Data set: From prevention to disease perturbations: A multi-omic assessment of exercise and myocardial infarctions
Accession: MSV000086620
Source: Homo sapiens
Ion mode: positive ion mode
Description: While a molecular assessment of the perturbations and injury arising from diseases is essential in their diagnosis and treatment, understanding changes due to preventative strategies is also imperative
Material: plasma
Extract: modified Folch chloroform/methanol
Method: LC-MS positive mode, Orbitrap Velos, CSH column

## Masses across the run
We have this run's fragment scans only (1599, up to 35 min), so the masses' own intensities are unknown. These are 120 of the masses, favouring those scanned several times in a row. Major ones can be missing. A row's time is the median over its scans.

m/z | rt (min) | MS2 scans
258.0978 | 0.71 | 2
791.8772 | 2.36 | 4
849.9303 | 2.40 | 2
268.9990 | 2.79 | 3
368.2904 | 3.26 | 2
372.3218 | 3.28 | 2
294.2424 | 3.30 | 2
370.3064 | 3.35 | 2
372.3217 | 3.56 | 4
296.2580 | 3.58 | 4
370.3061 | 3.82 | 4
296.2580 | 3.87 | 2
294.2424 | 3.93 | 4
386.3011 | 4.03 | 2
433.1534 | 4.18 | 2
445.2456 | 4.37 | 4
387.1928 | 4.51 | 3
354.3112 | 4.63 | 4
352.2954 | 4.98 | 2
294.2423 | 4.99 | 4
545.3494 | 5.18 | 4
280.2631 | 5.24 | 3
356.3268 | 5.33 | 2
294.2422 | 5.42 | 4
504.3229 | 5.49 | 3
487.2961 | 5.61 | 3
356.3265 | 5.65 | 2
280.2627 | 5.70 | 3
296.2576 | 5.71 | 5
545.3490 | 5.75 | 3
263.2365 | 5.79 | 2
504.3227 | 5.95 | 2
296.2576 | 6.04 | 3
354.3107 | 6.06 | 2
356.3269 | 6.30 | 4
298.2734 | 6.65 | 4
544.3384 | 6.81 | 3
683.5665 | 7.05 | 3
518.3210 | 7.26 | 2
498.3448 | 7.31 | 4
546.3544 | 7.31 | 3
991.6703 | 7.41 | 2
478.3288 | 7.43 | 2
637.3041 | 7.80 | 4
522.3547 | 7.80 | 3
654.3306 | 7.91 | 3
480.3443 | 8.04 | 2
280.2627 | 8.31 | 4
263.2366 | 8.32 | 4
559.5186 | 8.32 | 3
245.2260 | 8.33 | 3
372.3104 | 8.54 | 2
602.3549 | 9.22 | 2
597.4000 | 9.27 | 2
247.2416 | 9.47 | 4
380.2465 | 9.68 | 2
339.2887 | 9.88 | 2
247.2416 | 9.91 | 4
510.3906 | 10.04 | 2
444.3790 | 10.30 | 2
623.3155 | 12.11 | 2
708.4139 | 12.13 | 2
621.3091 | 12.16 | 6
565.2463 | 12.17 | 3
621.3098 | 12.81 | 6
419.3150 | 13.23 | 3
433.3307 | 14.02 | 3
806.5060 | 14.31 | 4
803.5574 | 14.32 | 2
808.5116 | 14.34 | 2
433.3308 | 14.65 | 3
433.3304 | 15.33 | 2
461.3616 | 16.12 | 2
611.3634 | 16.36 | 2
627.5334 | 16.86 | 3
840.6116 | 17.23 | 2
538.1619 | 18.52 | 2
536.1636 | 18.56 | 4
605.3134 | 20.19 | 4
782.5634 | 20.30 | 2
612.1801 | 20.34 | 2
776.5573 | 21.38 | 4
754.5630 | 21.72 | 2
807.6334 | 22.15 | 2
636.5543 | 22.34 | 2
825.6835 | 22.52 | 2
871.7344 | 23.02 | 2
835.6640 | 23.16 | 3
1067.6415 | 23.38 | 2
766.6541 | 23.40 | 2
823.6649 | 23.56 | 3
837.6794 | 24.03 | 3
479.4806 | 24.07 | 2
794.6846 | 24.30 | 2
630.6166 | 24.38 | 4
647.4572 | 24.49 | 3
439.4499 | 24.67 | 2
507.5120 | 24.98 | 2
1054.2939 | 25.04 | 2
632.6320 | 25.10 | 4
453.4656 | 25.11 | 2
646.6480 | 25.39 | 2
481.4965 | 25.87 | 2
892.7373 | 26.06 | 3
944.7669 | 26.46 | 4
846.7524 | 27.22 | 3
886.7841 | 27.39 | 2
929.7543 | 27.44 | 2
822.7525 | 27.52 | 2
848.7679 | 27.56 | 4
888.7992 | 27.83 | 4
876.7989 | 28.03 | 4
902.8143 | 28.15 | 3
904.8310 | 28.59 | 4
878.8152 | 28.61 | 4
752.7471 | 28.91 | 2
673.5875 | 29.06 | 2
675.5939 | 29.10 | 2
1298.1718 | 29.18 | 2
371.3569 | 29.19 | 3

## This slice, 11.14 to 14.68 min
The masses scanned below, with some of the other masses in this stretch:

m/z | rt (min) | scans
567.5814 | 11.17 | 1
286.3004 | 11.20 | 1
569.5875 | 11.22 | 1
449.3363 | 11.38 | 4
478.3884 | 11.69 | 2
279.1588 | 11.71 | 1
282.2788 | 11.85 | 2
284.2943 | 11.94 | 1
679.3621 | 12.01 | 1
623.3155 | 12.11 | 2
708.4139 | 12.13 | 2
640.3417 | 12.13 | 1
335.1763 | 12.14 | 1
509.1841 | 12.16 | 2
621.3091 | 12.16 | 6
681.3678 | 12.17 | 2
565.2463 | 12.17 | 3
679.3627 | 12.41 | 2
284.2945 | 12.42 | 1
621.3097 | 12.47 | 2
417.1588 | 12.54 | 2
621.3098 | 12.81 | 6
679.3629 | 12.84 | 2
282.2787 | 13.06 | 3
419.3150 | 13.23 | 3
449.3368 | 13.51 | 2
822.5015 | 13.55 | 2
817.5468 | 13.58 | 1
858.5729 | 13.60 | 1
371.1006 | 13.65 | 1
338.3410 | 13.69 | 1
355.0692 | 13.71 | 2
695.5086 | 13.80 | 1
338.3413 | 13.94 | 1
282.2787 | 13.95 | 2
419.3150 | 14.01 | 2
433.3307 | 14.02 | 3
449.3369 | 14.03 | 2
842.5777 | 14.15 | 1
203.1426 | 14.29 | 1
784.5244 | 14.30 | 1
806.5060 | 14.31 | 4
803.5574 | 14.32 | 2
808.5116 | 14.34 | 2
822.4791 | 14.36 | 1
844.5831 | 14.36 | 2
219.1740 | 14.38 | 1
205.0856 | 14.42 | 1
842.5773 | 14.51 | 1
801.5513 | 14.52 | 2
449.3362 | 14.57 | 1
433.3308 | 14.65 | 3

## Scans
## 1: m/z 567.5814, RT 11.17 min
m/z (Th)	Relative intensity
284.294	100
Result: Composition C36H75N2O2+; not identified further.
Peaks:
  284.294 C18H38NO+

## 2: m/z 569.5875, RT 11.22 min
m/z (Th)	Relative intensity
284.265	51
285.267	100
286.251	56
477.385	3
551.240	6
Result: Tentative composition C36H75N2O2+. The selected precursor is its M+2 isotope peak.

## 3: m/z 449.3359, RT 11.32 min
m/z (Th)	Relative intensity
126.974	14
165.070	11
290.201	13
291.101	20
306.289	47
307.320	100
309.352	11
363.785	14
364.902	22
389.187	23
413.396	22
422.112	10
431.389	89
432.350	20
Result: Tentative composition C26H45N2O4+. This scan alone may not settle the call.

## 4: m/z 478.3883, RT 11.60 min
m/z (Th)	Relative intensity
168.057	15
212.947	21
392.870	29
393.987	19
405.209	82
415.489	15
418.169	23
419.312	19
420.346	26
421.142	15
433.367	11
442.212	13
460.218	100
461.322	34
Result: Tentative composition C29H52NO4+. This scan alone may not settle the call. Much of the strong signal is not assigned to this ion.

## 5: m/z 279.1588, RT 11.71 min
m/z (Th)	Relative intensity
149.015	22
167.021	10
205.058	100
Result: Tentative composition C16H23O4+. This scan alone may not settle the call. Much of the strong signal is not assigned to this ion.

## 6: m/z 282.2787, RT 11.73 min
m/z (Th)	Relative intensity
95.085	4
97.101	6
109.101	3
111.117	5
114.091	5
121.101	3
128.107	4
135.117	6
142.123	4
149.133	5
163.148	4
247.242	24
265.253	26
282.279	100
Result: Tentatively the lipid FA 18:1 amide (C18H35NO, [M+H]+).
Peaks:
  282.279 C18H36NO+ precursor
  265.253 C18H33O+ loss of NH3
  247.242 C18H31+ loss of H2O + NH3
  149.133 C11H17+
  142.123 C8H16NO+
  135.117 C10H15+
  128.107 C7H14NO+
  121.101 C9H13+
  114.091 C6H12NO+
  111.117 C8H15+
  109.101 C8H13+
  97.101 C7H13+
  95.085 C7H11+

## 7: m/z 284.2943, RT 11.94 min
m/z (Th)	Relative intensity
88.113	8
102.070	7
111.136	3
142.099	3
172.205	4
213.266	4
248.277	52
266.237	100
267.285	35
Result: Tentative composition C18H38NO+. This scan alone may not settle the call.

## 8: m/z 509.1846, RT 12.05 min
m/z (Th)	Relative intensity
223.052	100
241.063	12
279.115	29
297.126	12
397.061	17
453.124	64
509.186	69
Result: Likely metal adduct ion.

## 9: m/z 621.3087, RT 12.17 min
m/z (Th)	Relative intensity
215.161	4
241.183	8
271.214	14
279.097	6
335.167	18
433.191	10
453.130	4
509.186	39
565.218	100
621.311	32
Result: Composition C33H51O7P2+; not identified further. This scan alone may not settle the call. Much of the strong signal is not assigned to this ion.

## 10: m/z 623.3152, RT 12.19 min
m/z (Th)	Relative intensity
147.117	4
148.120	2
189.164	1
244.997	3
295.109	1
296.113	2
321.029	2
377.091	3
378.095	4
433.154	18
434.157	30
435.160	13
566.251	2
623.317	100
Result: Tentative composition C33H51O7P2+. The selected precursor is its M+2 isotope peak.

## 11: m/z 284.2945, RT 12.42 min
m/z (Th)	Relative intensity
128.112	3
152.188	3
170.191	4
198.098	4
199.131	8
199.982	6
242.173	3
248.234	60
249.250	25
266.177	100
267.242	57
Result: Tentative composition C18H38NO+.

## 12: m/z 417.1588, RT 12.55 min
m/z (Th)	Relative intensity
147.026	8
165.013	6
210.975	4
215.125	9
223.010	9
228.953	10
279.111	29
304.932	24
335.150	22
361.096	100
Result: [M+H]+ of C19H30O6P2; best candidate, uncertain: CC(C)(C)c1ccc(OP2OCC3(COP(O)OC3)CO2)c(C(C)(C)C)c1. This scan alone may not settle the call.
Structure candidates for C19H30O6P2 [M+H]+, most likely first:
  53% CC(C)(C)c1ccc(OP2OCC3(COP(O)OC3)CO2)c(C(C)(C)C)c1
  47% other
Peaks:
  361.096 C15H23O6P2+ loss of C4H8
  279.111 C8H25O6P2+

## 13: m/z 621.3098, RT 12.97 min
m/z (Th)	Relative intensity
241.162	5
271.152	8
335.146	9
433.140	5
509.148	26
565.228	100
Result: Composition C33H51O7P2+; not identified further. This scan alone may not settle the call. Much of the strong signal is not assigned to this ion.

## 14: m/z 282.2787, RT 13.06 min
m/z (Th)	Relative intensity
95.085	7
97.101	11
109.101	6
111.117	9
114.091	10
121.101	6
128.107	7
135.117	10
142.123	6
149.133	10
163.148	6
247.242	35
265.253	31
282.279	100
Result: Tentatively the lipid FA 18:1 amide (C18H35NO, [M+H]+).
Peaks:
  282.279 C18H36NO+ precursor
  265.253 C18H33O+ loss of NH3
  247.242 C18H31+ loss of H2O + NH3
  149.133 C11H17+
  142.123 C8H16NO+
  135.117 C10H15+
  128.107 C7H14NO+
  121.101 C9H13+
  114.091 C6H12NO+
  111.117 C8H15+
  109.101 C8H13+
  97.101 C7H13+
  95.085 C7H11+

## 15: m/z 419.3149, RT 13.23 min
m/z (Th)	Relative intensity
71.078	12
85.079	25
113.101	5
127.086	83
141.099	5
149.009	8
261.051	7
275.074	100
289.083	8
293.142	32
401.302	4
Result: Tentative composition C26H43O4+. This scan alone may not settle the call. Much of the strong signal is not assigned to this ion.

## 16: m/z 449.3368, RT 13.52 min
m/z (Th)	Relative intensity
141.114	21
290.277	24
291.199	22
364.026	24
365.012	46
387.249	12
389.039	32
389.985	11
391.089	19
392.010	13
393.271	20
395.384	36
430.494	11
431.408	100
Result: Tentative composition C26H45N2O4+. This scan alone may not settle the call. Much of the strong signal is not assigned to this ion.

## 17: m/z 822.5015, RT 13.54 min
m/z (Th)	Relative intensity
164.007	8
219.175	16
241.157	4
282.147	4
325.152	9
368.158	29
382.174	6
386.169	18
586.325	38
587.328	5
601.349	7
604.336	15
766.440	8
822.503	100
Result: Likely formula C48H69N3O7 ([M+Na]+, ion C48H69N3NaO7+).
Structure candidates for C48H69N3O7 [M+Na]+, most likely first:
  7% CC(C)(C)c1cc(Cn2c(=O)n(Cc3cc(C(C)(C)C)c(O)c(C(C)(C)C)c3)c(=O)n(Cc3cc(C(C)(C)C)c(O)c(C(C)(C)CO)c3)c2=O)cc(C(C)(C)C)c1O (in silico)
  4% CC(C)(C)c1cc(Cn2c(=O)n(Cc3cc(C(C)(C)C)c(O)c(C(C)(C)C)c3)c(=O)n(C(O)c3cc(C(C)(C)C)c(O)c(C(C)(C)C)c3)c2=O)cc(C(C)(C)C)c1O (in silico)
  4% CC(C)(C)c1cc(Cn2c(=O)n(Cc3cc(C(C)(C)C)c(O)c(C(C)(C)C)c3)c(=O)n(Cc3cc(C(C)(C)C)c(O)c(C(C)(C)C)c3O)c2=O)cc(C(C)(C)C)c1O (in silico)
  85% other
Peaks:
  822.503 C48H69N3NaO7+ precursor
  766.440 C44H61N3NaO7+ loss of C4H8
  601.349 C36H50NaO6+
  386.169 C18H25N3NaO5+
  382.174 C19H25N3NaO4+
  368.158 C18H23N3NaO4+
  325.152 C17H22N2NaO3+
  282.147 C16H21NNaO2+
  241.157 C15H22NaO+
  219.175 C15H23O+
  164.007 C4H3N3NaO3+

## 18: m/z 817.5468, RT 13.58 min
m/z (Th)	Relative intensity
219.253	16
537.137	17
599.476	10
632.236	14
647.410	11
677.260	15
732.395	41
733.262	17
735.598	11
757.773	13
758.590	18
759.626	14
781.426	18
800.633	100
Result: Appears at about the same time as scan 17, and together they fit one molecule, C48H69N3O7, as [M+Na]+ there and [M+NH4]+ here. That would make the ion C48H73N4O7+.

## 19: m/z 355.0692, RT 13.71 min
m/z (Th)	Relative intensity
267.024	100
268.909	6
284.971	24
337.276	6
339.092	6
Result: Likely inorganic or metal-containing ion. This scan alone may not settle the call.

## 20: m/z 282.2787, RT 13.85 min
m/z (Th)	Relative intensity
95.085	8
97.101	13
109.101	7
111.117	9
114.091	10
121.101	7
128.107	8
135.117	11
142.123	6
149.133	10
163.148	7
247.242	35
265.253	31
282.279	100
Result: Tentatively the lipid FA 18:1 amide (C18H35NO, [M+H]+).
Peaks:
  282.279 C18H36NO+ precursor
  265.253 C18H33O+ loss of NH3
  247.242 C18H31+ loss of H2O + NH3
  149.133 C11H17+
  142.123 C8H16NO+
  135.117 C10H15+
  128.107 C7H14NO+
  121.101 C9H13+
  114.091 C6H12NO+
  111.117 C8H15+
  109.101 C8H13+
  97.101 C7H13+
  95.085 C7H11+

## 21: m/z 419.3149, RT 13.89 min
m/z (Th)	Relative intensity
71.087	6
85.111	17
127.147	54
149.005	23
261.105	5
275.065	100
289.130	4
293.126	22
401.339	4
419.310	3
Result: Composition C26H43O4+; not identified further. This scan alone may not settle the call. Much of the strong signal is not assigned to this ion.

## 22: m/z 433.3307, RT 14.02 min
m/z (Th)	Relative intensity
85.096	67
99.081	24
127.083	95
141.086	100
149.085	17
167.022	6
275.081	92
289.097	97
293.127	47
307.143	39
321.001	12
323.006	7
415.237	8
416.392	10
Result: Tentative composition C27H45O4+. This scan alone may not settle the call. Much of the strong signal is not assigned to this ion.

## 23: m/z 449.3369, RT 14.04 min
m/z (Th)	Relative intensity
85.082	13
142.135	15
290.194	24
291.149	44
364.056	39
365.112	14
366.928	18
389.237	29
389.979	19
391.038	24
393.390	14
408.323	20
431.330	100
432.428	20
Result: Tentative composition C26H45N2O4+.

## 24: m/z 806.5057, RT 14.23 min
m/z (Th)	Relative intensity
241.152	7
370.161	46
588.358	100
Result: Tentative composition C48H69N3NaO6+. This scan alone may not settle the call.
Structure candidates for C48H69N3O6 [M+Na]+, most likely first:
  12% Irganox 3114, CC(C)(C)c1cc(Cn2c(=O)n(Cc3cc(C(C)(C)C)c(O)c(C(C)(C)C)c3)c(=O)n(Cc3cc(C(C)(C)C)c(O)c(C(C)(C)C)c3)c2=O)cc(C(C)(C)C)c1O
  88% other
Peaks:
  370.161 C19H25NNaO5+
  241.152 C10H22N2NaO3+

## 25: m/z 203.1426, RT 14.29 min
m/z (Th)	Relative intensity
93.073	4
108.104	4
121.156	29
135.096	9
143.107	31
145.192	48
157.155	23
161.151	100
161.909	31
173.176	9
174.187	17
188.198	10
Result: No annotation.

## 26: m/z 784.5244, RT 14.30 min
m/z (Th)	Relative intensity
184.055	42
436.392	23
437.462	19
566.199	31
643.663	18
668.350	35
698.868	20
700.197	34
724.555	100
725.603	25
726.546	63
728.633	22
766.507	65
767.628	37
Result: Tentative composition C48H70N3O6+. Another ion of the same compound would help confirm this. Much of the strong signal is not assigned to this ion.

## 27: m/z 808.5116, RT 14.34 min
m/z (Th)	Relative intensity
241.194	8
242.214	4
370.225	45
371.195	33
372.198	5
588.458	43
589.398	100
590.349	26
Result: Tentative composition C48H69N3NaO6+. The selected precursor is its M+2 isotope peak.

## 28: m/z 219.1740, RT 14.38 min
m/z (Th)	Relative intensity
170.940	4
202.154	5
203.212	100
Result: Tentative composition C15H23O+. This scan alone may not settle the call. Much of the strong signal is not assigned to this ion.

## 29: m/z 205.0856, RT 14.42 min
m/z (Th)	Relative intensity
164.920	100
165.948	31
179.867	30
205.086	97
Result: Tentative composition C12H13O3+.

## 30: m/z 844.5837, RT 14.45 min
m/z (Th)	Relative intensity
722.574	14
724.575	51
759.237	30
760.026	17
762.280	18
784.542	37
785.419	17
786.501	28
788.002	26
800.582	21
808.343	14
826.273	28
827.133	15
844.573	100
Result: Tentative composition C49H83NO8P+. This scan alone may not settle the call.

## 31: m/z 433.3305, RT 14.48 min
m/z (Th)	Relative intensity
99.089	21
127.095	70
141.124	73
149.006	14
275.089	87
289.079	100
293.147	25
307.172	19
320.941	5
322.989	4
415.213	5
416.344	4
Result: Tentative composition C27H45O4+. This scan alone may not settle the call. Much of the strong signal is not assigned to this ion.

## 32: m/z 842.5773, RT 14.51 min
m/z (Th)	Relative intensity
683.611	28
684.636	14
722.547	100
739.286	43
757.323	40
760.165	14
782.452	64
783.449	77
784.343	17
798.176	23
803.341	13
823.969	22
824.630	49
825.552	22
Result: Tentative composition C50H76N5O6+. Another ion of the same compound would help confirm this.

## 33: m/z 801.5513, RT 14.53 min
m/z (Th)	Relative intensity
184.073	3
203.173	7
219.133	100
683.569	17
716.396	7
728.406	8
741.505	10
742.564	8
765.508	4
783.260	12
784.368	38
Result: Tentative composition C48H73N4O6+. This scan alone may not settle the call.

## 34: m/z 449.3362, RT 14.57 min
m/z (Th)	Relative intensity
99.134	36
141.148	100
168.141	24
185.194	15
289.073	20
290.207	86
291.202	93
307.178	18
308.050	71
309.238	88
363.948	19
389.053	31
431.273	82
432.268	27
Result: Tentative composition C26H45N2O4+. Much of the strong signal is not assigned to this ion.

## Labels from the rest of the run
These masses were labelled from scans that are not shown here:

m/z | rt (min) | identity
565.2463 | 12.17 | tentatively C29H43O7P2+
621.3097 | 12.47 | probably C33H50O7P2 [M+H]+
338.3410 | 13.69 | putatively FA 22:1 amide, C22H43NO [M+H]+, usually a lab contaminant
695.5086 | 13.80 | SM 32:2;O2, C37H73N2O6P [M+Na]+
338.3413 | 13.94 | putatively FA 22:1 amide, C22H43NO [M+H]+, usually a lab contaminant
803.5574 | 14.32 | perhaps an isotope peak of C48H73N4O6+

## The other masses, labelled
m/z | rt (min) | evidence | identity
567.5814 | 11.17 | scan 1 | C36H75N2O2+
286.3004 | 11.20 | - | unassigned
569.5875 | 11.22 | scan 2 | perhaps an isotope peak of C36H75N2O2+
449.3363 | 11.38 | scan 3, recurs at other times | tentatively C26H45N2O4+ (perhaps background, or a peak's tail)
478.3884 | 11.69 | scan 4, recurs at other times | tentatively C29H52NO4+ (the spectrum may be mixed) (perhaps background, or a peak's tail)
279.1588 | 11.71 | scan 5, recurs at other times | tentatively C16H23O4+ (the spectrum may be mixed) (perhaps background, or a peak's tail)
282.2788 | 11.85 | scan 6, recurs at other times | tentatively FA 18:1 amide, C18H35NO [M+H]+, usually a lab contaminant (perhaps background, or a peak's tail)
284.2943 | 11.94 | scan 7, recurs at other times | tentatively C18H38NO+ (perhaps background, or a peak's tail)
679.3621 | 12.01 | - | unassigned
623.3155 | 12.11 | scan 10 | perhaps an isotope peak of C33H51O7P2+
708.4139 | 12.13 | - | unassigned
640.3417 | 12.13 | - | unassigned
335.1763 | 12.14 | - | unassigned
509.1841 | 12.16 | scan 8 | probably a metal adduct ion
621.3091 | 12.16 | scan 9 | probably C33H51O7P2+ (the spectrum may be mixed)
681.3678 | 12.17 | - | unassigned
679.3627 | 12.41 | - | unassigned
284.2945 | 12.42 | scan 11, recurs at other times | tentatively C18H38NO+ (perhaps background, or a peak's tail)
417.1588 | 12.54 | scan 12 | tentatively CC(C)(C)c1ccc(OP2OCC3(COP(O)OC3)CO2)c(C(C)(C)C)c1, C19H30O6P2 [M+H]+, usually a lab contaminant
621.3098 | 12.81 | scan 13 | probably C33H51O7P2+ (the spectrum may be mixed)
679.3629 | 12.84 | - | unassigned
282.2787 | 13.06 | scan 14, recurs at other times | tentatively FA 18:1 amide, C18H35NO [M+H]+, usually a lab contaminant (perhaps background, or a peak's tail)
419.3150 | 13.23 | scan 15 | tentatively C26H43O4+ (the spectrum may be mixed)
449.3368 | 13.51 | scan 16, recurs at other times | tentatively C26H45N2O4+ (the spectrum may be mixed) (perhaps background, or a peak's tail)
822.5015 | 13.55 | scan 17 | probably C48H69N3O7 [M+Na]+
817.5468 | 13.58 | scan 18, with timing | probably [M+NH4]+ of the molecule that gives 822.5015 (C48H69N3O7)
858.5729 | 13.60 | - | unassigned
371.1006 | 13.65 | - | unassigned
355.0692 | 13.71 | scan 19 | probably an inorganic or metal-containing ion
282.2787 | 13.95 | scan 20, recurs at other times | tentatively FA 18:1 amide, C18H35NO [M+H]+, usually a lab contaminant (perhaps background, or a peak's tail)
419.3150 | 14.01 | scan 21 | probably C26H43O4+ (the spectrum may be mixed)
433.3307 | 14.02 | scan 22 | tentatively C27H45O4+ (the spectrum may be mixed)
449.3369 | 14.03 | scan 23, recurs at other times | tentatively C26H45N2O4+ (perhaps background, or a peak's tail)
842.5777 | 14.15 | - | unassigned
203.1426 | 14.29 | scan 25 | unassigned
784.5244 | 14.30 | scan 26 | tentatively C48H70N3O6+ (the spectrum may be mixed)
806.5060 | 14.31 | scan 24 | tentatively C48H69N3NaO6+
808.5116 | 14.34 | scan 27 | perhaps an isotope peak of C48H69N3NaO6+
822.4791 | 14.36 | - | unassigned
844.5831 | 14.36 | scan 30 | tentatively C49H83NO8P+
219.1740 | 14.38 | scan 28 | tentatively C15H23O+ (the spectrum may be mixed)
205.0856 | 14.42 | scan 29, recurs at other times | tentatively C12H13O3+ (perhaps background, or a peak's tail)
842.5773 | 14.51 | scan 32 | tentatively C50H76N5O6+
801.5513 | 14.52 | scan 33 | tentatively C48H73N4O6+
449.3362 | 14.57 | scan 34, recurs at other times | tentatively C26H45N2O4+ (the spectrum may be mixed) (perhaps background, or a peak's tail)
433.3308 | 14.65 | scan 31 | tentatively C27H45O4+ (the spectrum may be mixed)

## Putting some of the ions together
- At 13.55 min, 2 masses probably come from one molecule, C48H69N3O7: 822.5015 [M+Na]+ and 817.5468 [M+NH4]+.